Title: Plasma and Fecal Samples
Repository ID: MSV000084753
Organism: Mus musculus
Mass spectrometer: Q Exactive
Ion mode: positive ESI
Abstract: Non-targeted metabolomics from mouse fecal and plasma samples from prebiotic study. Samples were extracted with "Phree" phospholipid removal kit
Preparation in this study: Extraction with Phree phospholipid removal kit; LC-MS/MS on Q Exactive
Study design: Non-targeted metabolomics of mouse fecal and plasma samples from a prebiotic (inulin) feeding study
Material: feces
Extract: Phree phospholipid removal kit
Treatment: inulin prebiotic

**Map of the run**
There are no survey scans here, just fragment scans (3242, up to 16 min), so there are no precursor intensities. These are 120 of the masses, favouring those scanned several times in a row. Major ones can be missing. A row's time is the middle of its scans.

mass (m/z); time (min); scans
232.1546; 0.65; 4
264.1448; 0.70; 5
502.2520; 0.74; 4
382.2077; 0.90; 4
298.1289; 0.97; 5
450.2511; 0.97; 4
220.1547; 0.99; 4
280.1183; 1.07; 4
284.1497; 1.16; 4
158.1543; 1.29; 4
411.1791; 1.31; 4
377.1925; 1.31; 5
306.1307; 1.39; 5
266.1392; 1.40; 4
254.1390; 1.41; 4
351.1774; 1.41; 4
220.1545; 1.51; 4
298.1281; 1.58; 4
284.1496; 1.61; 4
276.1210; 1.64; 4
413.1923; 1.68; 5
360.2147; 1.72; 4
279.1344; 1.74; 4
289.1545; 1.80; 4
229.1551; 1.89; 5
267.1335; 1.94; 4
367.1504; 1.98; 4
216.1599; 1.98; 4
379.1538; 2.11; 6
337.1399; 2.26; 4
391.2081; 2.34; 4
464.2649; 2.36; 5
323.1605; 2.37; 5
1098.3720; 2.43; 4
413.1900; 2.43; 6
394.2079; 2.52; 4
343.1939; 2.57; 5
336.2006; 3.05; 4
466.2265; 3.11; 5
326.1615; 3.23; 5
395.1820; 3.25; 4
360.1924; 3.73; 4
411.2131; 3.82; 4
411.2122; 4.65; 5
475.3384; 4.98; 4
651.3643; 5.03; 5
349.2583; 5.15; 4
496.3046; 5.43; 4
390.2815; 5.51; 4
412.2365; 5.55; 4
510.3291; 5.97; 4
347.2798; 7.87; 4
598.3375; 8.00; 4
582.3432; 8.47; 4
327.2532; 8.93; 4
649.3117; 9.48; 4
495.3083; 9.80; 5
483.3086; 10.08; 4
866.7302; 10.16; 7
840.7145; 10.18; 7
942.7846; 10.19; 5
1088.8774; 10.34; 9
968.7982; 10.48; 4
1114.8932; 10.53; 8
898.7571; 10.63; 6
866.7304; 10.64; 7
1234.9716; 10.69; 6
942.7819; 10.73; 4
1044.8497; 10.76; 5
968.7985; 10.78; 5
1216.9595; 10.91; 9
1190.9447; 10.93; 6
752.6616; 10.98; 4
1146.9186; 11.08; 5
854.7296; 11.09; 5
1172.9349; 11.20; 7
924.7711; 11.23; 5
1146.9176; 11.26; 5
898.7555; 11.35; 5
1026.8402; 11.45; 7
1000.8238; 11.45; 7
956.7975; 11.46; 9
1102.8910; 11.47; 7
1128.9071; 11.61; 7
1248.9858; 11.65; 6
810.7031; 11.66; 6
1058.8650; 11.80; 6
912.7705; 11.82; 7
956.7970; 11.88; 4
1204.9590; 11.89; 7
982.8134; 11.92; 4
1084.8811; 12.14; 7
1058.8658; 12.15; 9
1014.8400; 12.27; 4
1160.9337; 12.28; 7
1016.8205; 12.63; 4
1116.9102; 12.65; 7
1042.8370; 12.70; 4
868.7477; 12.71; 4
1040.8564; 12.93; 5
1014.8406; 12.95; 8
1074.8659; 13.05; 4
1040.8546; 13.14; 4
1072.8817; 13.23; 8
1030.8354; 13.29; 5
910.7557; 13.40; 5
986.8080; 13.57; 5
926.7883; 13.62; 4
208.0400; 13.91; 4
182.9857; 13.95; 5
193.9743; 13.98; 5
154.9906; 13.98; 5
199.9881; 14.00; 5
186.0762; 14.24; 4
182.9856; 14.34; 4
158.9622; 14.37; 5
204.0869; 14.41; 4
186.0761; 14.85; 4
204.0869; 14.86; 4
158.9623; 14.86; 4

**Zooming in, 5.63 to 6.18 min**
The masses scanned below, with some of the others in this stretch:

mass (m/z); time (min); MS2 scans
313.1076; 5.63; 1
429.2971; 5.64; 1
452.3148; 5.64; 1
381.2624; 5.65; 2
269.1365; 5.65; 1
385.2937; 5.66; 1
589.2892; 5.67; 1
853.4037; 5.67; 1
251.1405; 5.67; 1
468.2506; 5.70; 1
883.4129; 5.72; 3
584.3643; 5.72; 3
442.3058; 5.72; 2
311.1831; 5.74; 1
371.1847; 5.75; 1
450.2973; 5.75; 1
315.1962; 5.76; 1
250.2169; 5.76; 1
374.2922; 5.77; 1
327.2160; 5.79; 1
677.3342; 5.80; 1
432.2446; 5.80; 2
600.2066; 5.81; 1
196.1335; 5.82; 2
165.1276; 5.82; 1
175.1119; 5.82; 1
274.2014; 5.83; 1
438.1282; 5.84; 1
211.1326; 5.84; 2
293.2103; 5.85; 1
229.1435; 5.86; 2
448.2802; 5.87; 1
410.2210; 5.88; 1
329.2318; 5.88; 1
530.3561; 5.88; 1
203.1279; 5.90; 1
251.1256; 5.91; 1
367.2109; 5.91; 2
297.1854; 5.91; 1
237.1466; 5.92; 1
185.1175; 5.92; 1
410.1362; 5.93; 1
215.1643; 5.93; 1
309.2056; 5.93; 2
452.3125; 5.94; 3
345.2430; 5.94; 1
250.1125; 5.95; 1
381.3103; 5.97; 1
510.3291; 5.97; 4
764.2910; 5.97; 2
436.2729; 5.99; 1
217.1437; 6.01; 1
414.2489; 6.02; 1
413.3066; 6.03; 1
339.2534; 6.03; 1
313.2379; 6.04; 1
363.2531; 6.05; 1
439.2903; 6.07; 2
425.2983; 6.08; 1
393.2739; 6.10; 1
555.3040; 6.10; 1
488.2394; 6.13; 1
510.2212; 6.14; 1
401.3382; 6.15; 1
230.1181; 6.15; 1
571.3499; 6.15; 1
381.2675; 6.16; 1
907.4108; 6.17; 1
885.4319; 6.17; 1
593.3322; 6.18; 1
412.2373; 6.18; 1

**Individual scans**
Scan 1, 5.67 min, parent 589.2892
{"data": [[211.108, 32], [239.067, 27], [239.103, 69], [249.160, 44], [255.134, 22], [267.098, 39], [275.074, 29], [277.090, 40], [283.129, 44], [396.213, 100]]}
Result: Ion formula probably C29H41N4O9+. Confidence 0.50.
Peak assignments: m/z 211.108 C10H15N2O3+ | m/z 239.067 C10H11N2O5+ | m/z 239.103 C11H15N2O4+ | m/z 249.160 C14H21N2O2+ | m/z 255.134 C12H19N2O4+ | m/z 267.098 C12H15N2O5+ | m/z 277.090 C21H11N+• | m/z 283.129 C13H19N2O5+ | m/z 396.213 C19H30N3O6+ loss of C10H11NO3

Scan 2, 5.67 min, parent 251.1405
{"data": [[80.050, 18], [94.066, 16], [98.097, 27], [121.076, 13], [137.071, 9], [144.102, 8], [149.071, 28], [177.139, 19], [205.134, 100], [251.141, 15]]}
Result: C13H19N2O3+; most likely C13H18N2O3 as [M+H]+. No structure assigned. Confidence 0.73.
Peak assignments: m/z 80.050 C5H6N+ loss of C8H13NO3 | m/z 94.066 C6H8N+ loss of C7H11NO3 | m/z 98.097 C6H12N+ loss of C7H7NO3 | m/z 121.076 C7H9N2+ loss of C6H10O3 | m/z 137.071 C7H9N2O+ loss of C6H10O2 | m/z 144.102 C7H14NO2+ loss of C6H5NO | m/z 149.071 C8H9N2O+ loss of C5H10O2 | m/z 177.139 C11H17N2+ loss of C2H2O3 | m/z 205.134 C12H17N2O+ loss of CH2O2 | m/z 251.141 precursor

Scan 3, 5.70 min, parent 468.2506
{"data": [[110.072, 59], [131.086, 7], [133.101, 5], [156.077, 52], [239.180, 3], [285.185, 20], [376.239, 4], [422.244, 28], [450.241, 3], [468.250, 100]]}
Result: C26H34N3O5+; most likely C26H33N3O5 as [M+H]+. No structure assigned. Confidence 0.73.
Peak assignments: m/z 110.072 C5H8N3+ | m/z 131.086 C10H11+ | m/z 133.101 C10H13+ | m/z 156.077 C6H10N3O2+ | m/z 239.180 C18H23+ | m/z 285.185 C19H25O2+ loss of C7H9N3O3 | m/z 376.239 C24H30N3O+ loss of C2H4O4 | m/z 422.244 C25H32N3O3+ loss of CH2O2 | m/z 450.241 C26H32N3O4+ loss of H2O | m/z 468.250 precursor

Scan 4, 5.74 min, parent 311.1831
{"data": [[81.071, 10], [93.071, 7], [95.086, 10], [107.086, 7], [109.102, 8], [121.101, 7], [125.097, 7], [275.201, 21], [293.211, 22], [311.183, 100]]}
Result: Small ions: 125.097 C8H13O+, 121.101 C9H13+, 109.102 C8H13+, 107.086 C8H11+, 95.086 C7H11+, 93.071 C7H9+, 81.071 C6H9+.

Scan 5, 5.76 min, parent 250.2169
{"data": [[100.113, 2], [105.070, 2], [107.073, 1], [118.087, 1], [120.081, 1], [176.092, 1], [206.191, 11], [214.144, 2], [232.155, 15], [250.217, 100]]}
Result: Small ions: 120.081 C8H10N+, 105.070 C8H9+, 100.113 C6H14N+.

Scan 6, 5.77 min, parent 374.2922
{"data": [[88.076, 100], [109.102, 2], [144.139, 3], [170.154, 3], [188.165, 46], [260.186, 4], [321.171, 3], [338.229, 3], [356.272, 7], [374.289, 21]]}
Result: C20H40NO5+; most likely C20H39NO5 as [M+H]+. No structure assigned. Confidence 0.80.
Peak assignments: m/z 88.076 C4H10NO+ | m/z 188.165 C10H22NO2+ loss of C10H18O3 | m/z 374.289 precursor

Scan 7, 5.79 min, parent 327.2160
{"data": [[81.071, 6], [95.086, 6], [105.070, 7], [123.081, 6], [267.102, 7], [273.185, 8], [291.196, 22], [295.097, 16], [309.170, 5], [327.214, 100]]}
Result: Mass differences fit 2 H2O to 291.196, 3 H2O to 273.185. Small ions: 123.081 C8H11O+, 105.070 C8H9+, 95.086 C7H11+, 81.071 C6H9+.

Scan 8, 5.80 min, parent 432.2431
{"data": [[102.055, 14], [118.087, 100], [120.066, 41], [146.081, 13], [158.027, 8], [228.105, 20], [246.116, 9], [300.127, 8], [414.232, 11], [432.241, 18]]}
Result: Ion formula probably C21H38NO6S+. This scan alone may not settle the call. Confidence 0.68.
Peak assignments: m/z 102.055 C4H8NO2+ | m/z 118.087 C5H12NO2+ | m/z 120.066 C4H10NO3+ | m/z 146.081 C6H12NO3+ | m/z 158.027 C6H8NO2S+ | m/z 228.105 C11H18NO2S+ | m/z 246.116 C11H20NO3S+ loss of C10H18O3 | m/z 300.127 C14H22NO4S+ loss of C7H16O2 | m/z 414.232 C21H36NO5S+ loss of H2O | m/z 432.241 precursor

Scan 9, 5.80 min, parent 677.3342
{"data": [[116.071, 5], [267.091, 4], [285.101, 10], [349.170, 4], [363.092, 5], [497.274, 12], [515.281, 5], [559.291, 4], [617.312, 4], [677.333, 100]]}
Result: Mass differences fit C6H10O5 to 515.281. Small ions: 116.071 C5H10NO2+.

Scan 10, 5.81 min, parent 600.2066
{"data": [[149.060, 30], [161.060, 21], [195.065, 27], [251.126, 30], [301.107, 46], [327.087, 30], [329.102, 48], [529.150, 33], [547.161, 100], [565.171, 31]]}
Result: C30H34NO12+; most likely C30H30O12 as [M+NH4]+. No structure assigned. Confidence 0.96.
Peak assignments: m/z 149.060 C9H9O2+ | m/z 161.060 C10H9O2+ | m/z 195.065 C10H11O4+ | m/z 301.107 C17H17O5+ | m/z 327.087 C18H15O6+ | m/z 329.102 C18H17O6+ | m/z 529.150 C30H25O9+ | m/z 547.161 C30H27O10+ loss of 2 H2O + NH3 | m/z 565.171 C30H29O11+ loss of H2O + NH3

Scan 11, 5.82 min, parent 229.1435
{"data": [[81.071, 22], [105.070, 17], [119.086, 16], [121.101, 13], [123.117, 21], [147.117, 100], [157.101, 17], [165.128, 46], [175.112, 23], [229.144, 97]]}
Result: Level 3: C12H20O4 | [M+H]+ | FA 12:2;O2 or isomer. Class: fatty acid.
Peak assignments: m/z 81.071 C6H9+ loss of C6H12O4 | m/z 105.070 C8H9+ | m/z 119.086 C9H11+ | m/z 121.101 C9H13+ loss of C3H8O4 | m/z 123.117 C9H15+ loss of C3H6O4 | m/z 147.117 C11H15+ | m/z 157.101 C12H13+ | m/z 165.128 C11H17O+ loss of CH2O2 + H2O | m/z 175.112 C12H15O+ loss of 3 H2O | m/z 229.144 precursor

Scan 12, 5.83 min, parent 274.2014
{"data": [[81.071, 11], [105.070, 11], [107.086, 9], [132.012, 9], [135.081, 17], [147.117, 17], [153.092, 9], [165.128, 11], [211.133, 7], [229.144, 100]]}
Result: Ion formula probably C14H28NO4+. This scan alone may not settle the call. Confidence 0.79.
Peak assignments: m/z 81.071 C6H9+ loss of C8H19NO4 | m/z 105.070 C8H9+ | m/z 107.086 C8H11+ | m/z 135.081 C9H11O+ | m/z 147.117 C11H15+ | m/z 165.128 C11H17O+ | m/z 211.133 C12H19O3+ | m/z 229.144 C12H21O4+ loss of C2H7N

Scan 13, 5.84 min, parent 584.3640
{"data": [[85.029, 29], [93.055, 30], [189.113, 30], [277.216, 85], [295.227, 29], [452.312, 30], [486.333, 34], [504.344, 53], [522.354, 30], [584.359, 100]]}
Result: Small ions: 93.055 C3H9O3+, 85.029 C4H5O2+.

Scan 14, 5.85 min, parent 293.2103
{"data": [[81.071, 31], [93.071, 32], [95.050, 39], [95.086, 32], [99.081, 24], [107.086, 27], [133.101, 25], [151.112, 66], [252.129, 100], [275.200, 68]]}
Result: Composition C18H29O3+; not identified further. Confidence 0.93.
Peak assignments: m/z 81.071 C6H9+ | m/z 93.071 C7H9+ | m/z 95.050 C6H7O+ loss of C12H22O2 | m/z 95.086 C7H11+ loss of C11H18O3 | m/z 99.081 C6H11O+ loss of C12H18O2 | m/z 107.086 C8H11+ loss of C10H18O3 | m/z 133.101 C10H13+ loss of C8H16O3 | m/z 151.112 C10H15O+ loss of C8H14O2 | m/z 275.200 C18H27O2+ loss of H2O

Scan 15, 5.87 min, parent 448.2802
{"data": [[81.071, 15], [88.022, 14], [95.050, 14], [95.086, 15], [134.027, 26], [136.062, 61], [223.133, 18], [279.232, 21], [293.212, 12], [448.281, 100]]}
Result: Small ions: 136.062 C5H6N5+, 95.086 C7H11+, 95.050 C6H7O+, 81.071 C6H9+.

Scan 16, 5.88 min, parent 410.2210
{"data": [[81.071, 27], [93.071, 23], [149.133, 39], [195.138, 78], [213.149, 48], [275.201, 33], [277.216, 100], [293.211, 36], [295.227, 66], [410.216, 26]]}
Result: Formula candidates: C21H33ClN3O3+, score 0.09. Small ions: 149.133 C11H17+, 93.071 C7H9+, 81.071 C6H9+.

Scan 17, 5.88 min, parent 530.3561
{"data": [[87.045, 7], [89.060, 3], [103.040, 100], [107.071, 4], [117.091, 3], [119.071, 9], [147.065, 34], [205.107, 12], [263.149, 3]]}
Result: Formula candidates: C24H52NO11+, score 0.08. Small ions: 119.071 C5H11O3+, 103.040 C4H7O3+, 87.045 C4H7O2+.

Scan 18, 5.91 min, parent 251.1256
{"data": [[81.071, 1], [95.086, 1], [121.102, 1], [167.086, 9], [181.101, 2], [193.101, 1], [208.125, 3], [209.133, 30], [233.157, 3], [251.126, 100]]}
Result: Appears at about the same time as scan 11, and the two masses fit one molecule, C12H20O4, as [M+H]+ there and [M+Na]+ here. That would make the ion C12H20NaO4+.

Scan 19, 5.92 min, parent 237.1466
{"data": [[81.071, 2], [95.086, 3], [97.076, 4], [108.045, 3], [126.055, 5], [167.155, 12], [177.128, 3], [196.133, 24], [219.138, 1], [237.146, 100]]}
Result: Composition C12H22NaO3+; not identified further. Another ion of the same compound would help confirm this.

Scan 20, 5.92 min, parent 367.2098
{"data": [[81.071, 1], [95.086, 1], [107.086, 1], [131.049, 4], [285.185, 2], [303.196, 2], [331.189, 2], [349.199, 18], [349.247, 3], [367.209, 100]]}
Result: Ion formula probably C18H32NaO6+. This scan alone may not settle the call. Confidence 0.76.
Chance of each structure for C18H32O6 [M+Na]+: FA 18:2+4O, CCC(O)C1CC(O)C(C=CC(O)CCCCCCCC(=O)O)O1 (0.10) | not listed (0.90)
Peak assignments: m/z 81.071 C6H9+ | m/z 95.086 C7H11+ | m/z 107.086 C8H11+ | m/z 131.049 C9H7O+ | m/z 349.199 C18H30NaO5+ loss of H2O | m/z 367.209 precursor

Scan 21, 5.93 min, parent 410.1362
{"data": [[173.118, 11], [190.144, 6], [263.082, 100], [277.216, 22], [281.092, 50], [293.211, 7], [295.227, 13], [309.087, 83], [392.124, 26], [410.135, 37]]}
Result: C21H20N3O6+; most likely C21H19N3O6 as [M+H]+. No structure assigned. Confidence 0.77.
Chance of each structure for C21H19N3O6 [M+H]+: CC(O)C(NC(=O)c1cc2c([nH]c3ccccc32)c(-c2ccc(CO)o2)n1)C(=O)O (in silico) (0.15) | not listed (0.85)
Peak assignments: m/z 263.082 C16H11N2O2+ loss of C5H9NO4 | m/z 281.092 C16H13N2O3+ loss of C5H7NO3 | m/z 309.087 C17H13N2O4+ loss of C4H7NO2 | m/z 392.124 C21H18N3O5+ loss of H2O | m/z 410.135 precursor

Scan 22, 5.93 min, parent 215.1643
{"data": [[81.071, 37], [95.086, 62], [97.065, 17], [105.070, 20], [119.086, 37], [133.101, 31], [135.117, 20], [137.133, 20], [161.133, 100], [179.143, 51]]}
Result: C12H23O3+; most likely C12H22O3 as [M+H]+. No structure assigned. Confidence 0.85.
Peak assignments: m/z 81.071 C6H9+ loss of C6H14O3 | m/z 95.086 C7H11+ loss of C5H12O3 | m/z 97.065 C6H9O+ loss of C6H14O2 | m/z 105.070 C8H9+ | m/z 119.086 C9H11+ | m/z 133.101 C10H13+ | m/z 135.117 C10H15+ | m/z 137.133 C10H17+ loss of C2H6O3 | m/z 161.133 C12H17+ loss of 3 H2O | m/z 179.143 C12H19O+ loss of 2 H2O

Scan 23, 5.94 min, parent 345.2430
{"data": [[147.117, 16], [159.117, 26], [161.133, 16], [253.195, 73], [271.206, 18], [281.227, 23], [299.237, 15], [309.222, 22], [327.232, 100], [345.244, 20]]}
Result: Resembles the [M+H]+ spectrum of androstanedione (CC12CCC3C(CCC4CC(=O)CCC43C)C1CCC2=O, m/z 289.2162); the precursor differs by +C3H4O. That gives C22H32O3 ([M+H]+). The formula is firmer than the structure.
Peak assignments: m/z 147.117 C11H15+ loss of C11H18O3 | m/z 159.117 C12H15+ loss of C10H18O3 | m/z 161.133 C12H17+ loss of C10H16O3 | m/z 253.195 C19H25+ loss of C3H8O3 | m/z 271.206 C19H27O+ loss of C3H6O2 | m/z 299.237 C21H31O+ loss of CH2O2 | m/z 309.222 C22H29O+ loss of 2 H2O | m/z 327.232 C22H31O2+ loss of H2O | m/z 345.244 precursor

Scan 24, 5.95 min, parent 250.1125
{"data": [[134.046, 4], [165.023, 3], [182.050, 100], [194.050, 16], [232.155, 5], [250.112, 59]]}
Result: [M+H]+ of C11H15N5S; best candidate, uncertain: N-(3-methylbut-2-enyl)-2-methylsulfanyl-7H-purin-6-amine, CSc1nc(NCC=C(C)C)c2[nH]cnc2n1. Confidence 0.61.
Chance of each structure for C11H15N5S [M+H]+: N-(3-methylbut-2-enyl)-2-methylsulfanyl-7H-purin-6-amine, CSc1nc(NCC=C(C)C)c2[nH]cnc2n1 (0.61) | not listed (0.39)
Peak assignments: m/z 134.046 C5H4N5+ loss of C6H12S | m/z 182.050 C6H8N5S+ loss of C5H8 | m/z 194.050 C7H8N5S+ loss of C4H8 | m/z 250.112 precursor

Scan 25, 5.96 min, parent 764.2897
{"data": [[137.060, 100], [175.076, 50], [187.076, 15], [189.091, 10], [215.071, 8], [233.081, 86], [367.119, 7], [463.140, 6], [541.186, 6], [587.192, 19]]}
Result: [M+NH4]+ of C40H42O14; a weak lead is Bis-5,5-nortrachelogenin, COc1cc(CC2(O)C(=O)OCC2Cc2cc(OC)c(O)c(-c3cc(CC4COC(=O)C4(O)Cc4ccc(O)c(OC)c4)cc(OC)c3O)c2)ccc1O or something close to it. Confidence 0.52. Class: Furanoid lignans.
Peak assignments: m/z 137.060 C8H9O2+ | m/z 175.076 C11H11O2+ | m/z 187.076 C12H11O2+ | m/z 189.091 C12H13O2+ | m/z 215.071 C13H11O3+ | m/z 233.081 C13H13O4+ | m/z 367.119 C21H19O6+ | m/z 463.140 C26H23O8+ | m/z 541.186 C32H29O8+ | m/z 587.192 C33H31O10+ loss of C7H15NO4

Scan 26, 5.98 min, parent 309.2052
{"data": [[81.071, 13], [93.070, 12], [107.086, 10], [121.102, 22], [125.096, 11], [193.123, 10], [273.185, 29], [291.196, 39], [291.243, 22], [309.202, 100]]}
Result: Mass differences fit H2O to 291.196, 2 H2O to 273.185. Small ions: 125.096 C8H13O+, 121.102 C9H13+, 107.086 C8H11+, 93.070 C7H9+, 81.071 C6H9+.

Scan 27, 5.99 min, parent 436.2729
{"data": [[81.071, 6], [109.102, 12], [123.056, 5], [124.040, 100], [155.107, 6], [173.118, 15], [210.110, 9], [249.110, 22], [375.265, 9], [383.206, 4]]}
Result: Formula candidates: C21H42NO6S+, score 0.29. Small ions: 173.118 C9H17O3+, 155.107 C9H15O2+, 124.040 C6H6NO2+, 109.102 C8H13+, 81.071 C6H9+.

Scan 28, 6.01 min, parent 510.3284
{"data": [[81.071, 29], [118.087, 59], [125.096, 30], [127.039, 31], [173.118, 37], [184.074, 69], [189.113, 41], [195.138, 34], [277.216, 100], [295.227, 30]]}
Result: Small ions: 173.118 C9H17O3+, 127.039 C6H7O3+, 125.096 C8H13O+, 118.087 C5H12NO2+, 81.071 C6H9+.

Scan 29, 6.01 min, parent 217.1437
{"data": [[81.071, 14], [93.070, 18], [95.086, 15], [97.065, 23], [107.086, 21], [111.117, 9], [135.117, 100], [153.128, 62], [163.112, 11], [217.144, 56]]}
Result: Likely Undecanedioic acid, O=C(O)CCCCCCCCCC(=O)O (C11H20O4, [M+H]+). Confidence 0.76. Class: Fatty Acyls.
Chance of each structure for C11H20O4 [M+H]+: Undecanedioic acid, O=C(O)CCCCCCCCCC(=O)O (0.76) | not listed (0.24)
Peak assignments: m/z 81.071 C6H9+ loss of C5H12O4 | m/z 93.070 C7H9+ | m/z 95.086 C7H11+ loss of C4H10O4 | m/z 97.065 C6H9O+ loss of C5H12O3 | m/z 107.086 C8H11+ | m/z 111.117 C8H15+ loss of C3H6O4 | m/z 135.117 C10H15+ | m/z 153.128 C10H17O+ loss of CH2O2 + H2O | m/z 163.112 C11H15O+ loss of 3 H2O | m/z 217.144 precursor

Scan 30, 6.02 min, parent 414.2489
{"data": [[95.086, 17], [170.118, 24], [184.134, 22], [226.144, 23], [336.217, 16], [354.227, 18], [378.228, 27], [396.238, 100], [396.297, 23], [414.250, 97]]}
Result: C21H36NO7+; most likely C21H35NO7 as [M+H]+. No structure assigned. This scan alone may not settle the call. Confidence 0.78.
Peak assignments: m/z 95.086 C7H11+ | m/z 170.118 C9H16NO2+ | m/z 184.134 C10H18NO2+ | m/z 226.144 C12H20NO3+ loss of C9H16O4 | m/z 336.217 C19H30NO4+ loss of C2H6O3 | m/z 354.227 C19H32NO5+ loss of C2H4O2 | m/z 378.228 C21H32NO5+ loss of 2 H2O | m/z 396.238 C21H34NO6+ loss of H2O | m/z 414.250 precursor

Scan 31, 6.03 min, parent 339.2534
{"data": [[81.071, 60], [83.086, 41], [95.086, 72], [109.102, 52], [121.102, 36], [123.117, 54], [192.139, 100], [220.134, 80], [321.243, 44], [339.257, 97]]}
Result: Mass differences fit H2O to 321.243. Small ions: 123.117 C9H15+, 121.102 C9H13+, 109.102 C8H13+, 95.086 C7H11+, 83.086 C6H11+, 81.071 C6H9+.

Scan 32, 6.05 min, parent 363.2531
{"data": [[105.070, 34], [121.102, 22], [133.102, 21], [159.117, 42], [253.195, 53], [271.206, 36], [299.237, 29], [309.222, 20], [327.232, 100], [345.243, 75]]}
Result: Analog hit: cholic acid | CC(CCC(=O)O)C1CCC2C3C(O)CC4CC(O)CCC4(C)C3CC(O)C12C | [M+H-H2O]+ | delta -28.0313 | -C2H4. Ion formula C22H35O4+. The formula is firmer than the structure.
Peak assignments: m/z 105.070 C8H9+ | m/z 121.102 C9H13+ | m/z 133.102 C10H13+ | m/z 159.117 C12H15+ | m/z 309.222 C22H29O+ loss of 3 H2O | m/z 327.232 C22H31O2+ loss of 2 H2O | m/z 345.243 C22H33O3+ loss of H2O

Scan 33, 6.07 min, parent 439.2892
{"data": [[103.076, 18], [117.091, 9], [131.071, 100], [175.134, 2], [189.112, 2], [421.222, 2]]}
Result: C21H43O9+; most likely C21H42O9 as [M+H]+. No structure assigned. Confidence 0.86. Class: Organooxygen compounds.
Chance of each structure for C21H42O9 [M+H]+: CC(O)COC(C)COC(C)COC(C)COC(C)COC(C)COC(C)C(=O)O (in silico) (0.15) | CC(O)COC(C)COC(C)COC(C)COC(C)COC(C)COCCC(=O)O (0.09) | not listed (0.76)
Peak assignments: m/z 103.076 C5H11O2+ | m/z 117.091 C6H13O2+ | m/z 131.071 C6H11O3+

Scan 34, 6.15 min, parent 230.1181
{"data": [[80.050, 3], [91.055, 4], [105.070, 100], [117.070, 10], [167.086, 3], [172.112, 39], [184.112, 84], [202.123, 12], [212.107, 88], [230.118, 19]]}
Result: C14H16NO2+; most likely C14H15NO2 as [M+H]+. No structure assigned. Confidence 0.99.
Peak assignments: m/z 105.070 C8H9+ loss of C6H7NO2 | m/z 117.070 C9H9+ loss of C5H7NO2 | m/z 172.112 C12H14N+ loss of C2H2O2 | m/z 184.112 C13H14N+ loss of CH2O2 | m/z 202.123 C13H16NO+ loss of CO | m/z 212.107 C14H14NO+ loss of H2O | m/z 230.118 precursor

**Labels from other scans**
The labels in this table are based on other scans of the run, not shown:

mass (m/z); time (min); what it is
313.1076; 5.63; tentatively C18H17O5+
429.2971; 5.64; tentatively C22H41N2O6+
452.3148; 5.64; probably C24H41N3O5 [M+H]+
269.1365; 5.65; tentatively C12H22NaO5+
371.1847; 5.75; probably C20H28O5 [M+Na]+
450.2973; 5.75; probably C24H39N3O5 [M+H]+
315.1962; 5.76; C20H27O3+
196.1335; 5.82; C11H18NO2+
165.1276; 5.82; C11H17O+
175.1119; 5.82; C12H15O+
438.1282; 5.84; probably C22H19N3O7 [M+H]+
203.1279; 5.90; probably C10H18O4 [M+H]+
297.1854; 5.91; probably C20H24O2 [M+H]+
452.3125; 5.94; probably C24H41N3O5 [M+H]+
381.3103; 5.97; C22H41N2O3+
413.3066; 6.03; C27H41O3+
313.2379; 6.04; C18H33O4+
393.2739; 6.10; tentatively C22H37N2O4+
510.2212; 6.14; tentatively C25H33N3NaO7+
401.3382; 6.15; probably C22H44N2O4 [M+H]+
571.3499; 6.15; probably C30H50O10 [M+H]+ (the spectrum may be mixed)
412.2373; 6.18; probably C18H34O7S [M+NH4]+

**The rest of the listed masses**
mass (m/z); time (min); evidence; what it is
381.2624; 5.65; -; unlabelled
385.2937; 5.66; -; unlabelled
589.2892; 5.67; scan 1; tentatively C29H41N4O9+
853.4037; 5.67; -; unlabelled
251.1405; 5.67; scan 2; probably C13H18N2O3 [M+H]+
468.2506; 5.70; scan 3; probably C26H33N3O5 [M+H]+
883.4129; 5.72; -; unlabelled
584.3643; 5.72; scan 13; unlabelled
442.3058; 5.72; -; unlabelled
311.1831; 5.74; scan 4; unlabelled
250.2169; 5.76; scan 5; unlabelled
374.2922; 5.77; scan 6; probably C20H39NO5 [M+H]+
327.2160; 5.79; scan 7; unlabelled
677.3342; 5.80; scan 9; unlabelled
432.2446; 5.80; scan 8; tentatively C21H38NO6S+
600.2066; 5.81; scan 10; probably C30H30O12 [M+NH4]+
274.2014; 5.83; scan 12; tentatively C14H28NO4+
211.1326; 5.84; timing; probably [M+H-H2O]+ of the molecule that gives 229.1435 (tentatively FA 12:2;O2 or an isomer)
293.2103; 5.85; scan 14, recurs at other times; C18H29O3+ (perhaps background, or a peak's tail)
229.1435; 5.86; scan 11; tentatively FA 12:2;O2 or an isomer, C12H20O4 [M+H]+
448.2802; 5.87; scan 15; unlabelled
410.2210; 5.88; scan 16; unlabelled
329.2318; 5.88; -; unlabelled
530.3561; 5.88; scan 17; unlabelled
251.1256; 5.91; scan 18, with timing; probably [M+Na]+ of the molecule that gives 229.1435 (tentatively FA 12:2;O2 or an isomer)
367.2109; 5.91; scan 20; tentatively C18H32NaO6+
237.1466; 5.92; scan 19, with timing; probably [M+Na]+ of the molecule that gives 215.1643 (C12H22O3)
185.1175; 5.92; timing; probably [M+H-H2O]+ of the molecule that gives 203.1279 (C10H18O4)
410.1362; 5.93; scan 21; probably C21H19N3O6 [M+H]+
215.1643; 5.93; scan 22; probably C12H22O3 [M+H]+
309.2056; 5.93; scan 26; unlabelled
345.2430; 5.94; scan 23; probably C22H32O3 [M+H]+
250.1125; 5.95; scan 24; tentatively N-(3-methylbut-2-enyl)-2-methylsulfanyl-7H-purin-6-amine, C11H15N5S [M+H]+
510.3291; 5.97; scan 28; unlabelled
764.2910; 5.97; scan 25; tentatively Bis-5,5-nortrachelogenin or an isomer, C40H42O14 [M+NH4]+
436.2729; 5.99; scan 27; unlabelled
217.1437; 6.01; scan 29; likely Undecanedioic acid, C11H20O4 [M+H]+
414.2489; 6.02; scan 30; probably C21H35NO7 [M+H]+
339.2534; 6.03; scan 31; unlabelled
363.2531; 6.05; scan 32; C22H35O4+
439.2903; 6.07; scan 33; probably C21H42O9 [M+H]+
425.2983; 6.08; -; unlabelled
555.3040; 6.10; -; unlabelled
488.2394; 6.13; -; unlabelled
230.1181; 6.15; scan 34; probably C14H15NO2 [M+H]+
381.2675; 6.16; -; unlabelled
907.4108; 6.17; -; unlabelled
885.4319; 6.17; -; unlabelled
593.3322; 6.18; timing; probably [M+Na]+ of the molecule that gives 571.3499 (C30H50O10)

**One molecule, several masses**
- At 5.86 min, 3 masses probably come from one molecule, tentatively FA 12:2;O2 or an isomer (C12H20O4): 229.1435 [M+H]+, 251.1256 [M+Na]+ and 211.1326 [M+H-H2O]+.
- At 5.90 min, 2 masses probably come from one molecule, C10H18O4: 203.1279 [M+H]+ and 185.1175 [M+H-H2O]+.
- At 5.93 min, 2 masses probably come from one molecule, C12H22O3: 215.1643 [M+H]+ and 237.1466 [M+Na]+.
- At 6.15 min, 2 masses probably come from one molecule, C30H50O10: 571.3499 [M+H]+ and 593.3322 [M+Na]+.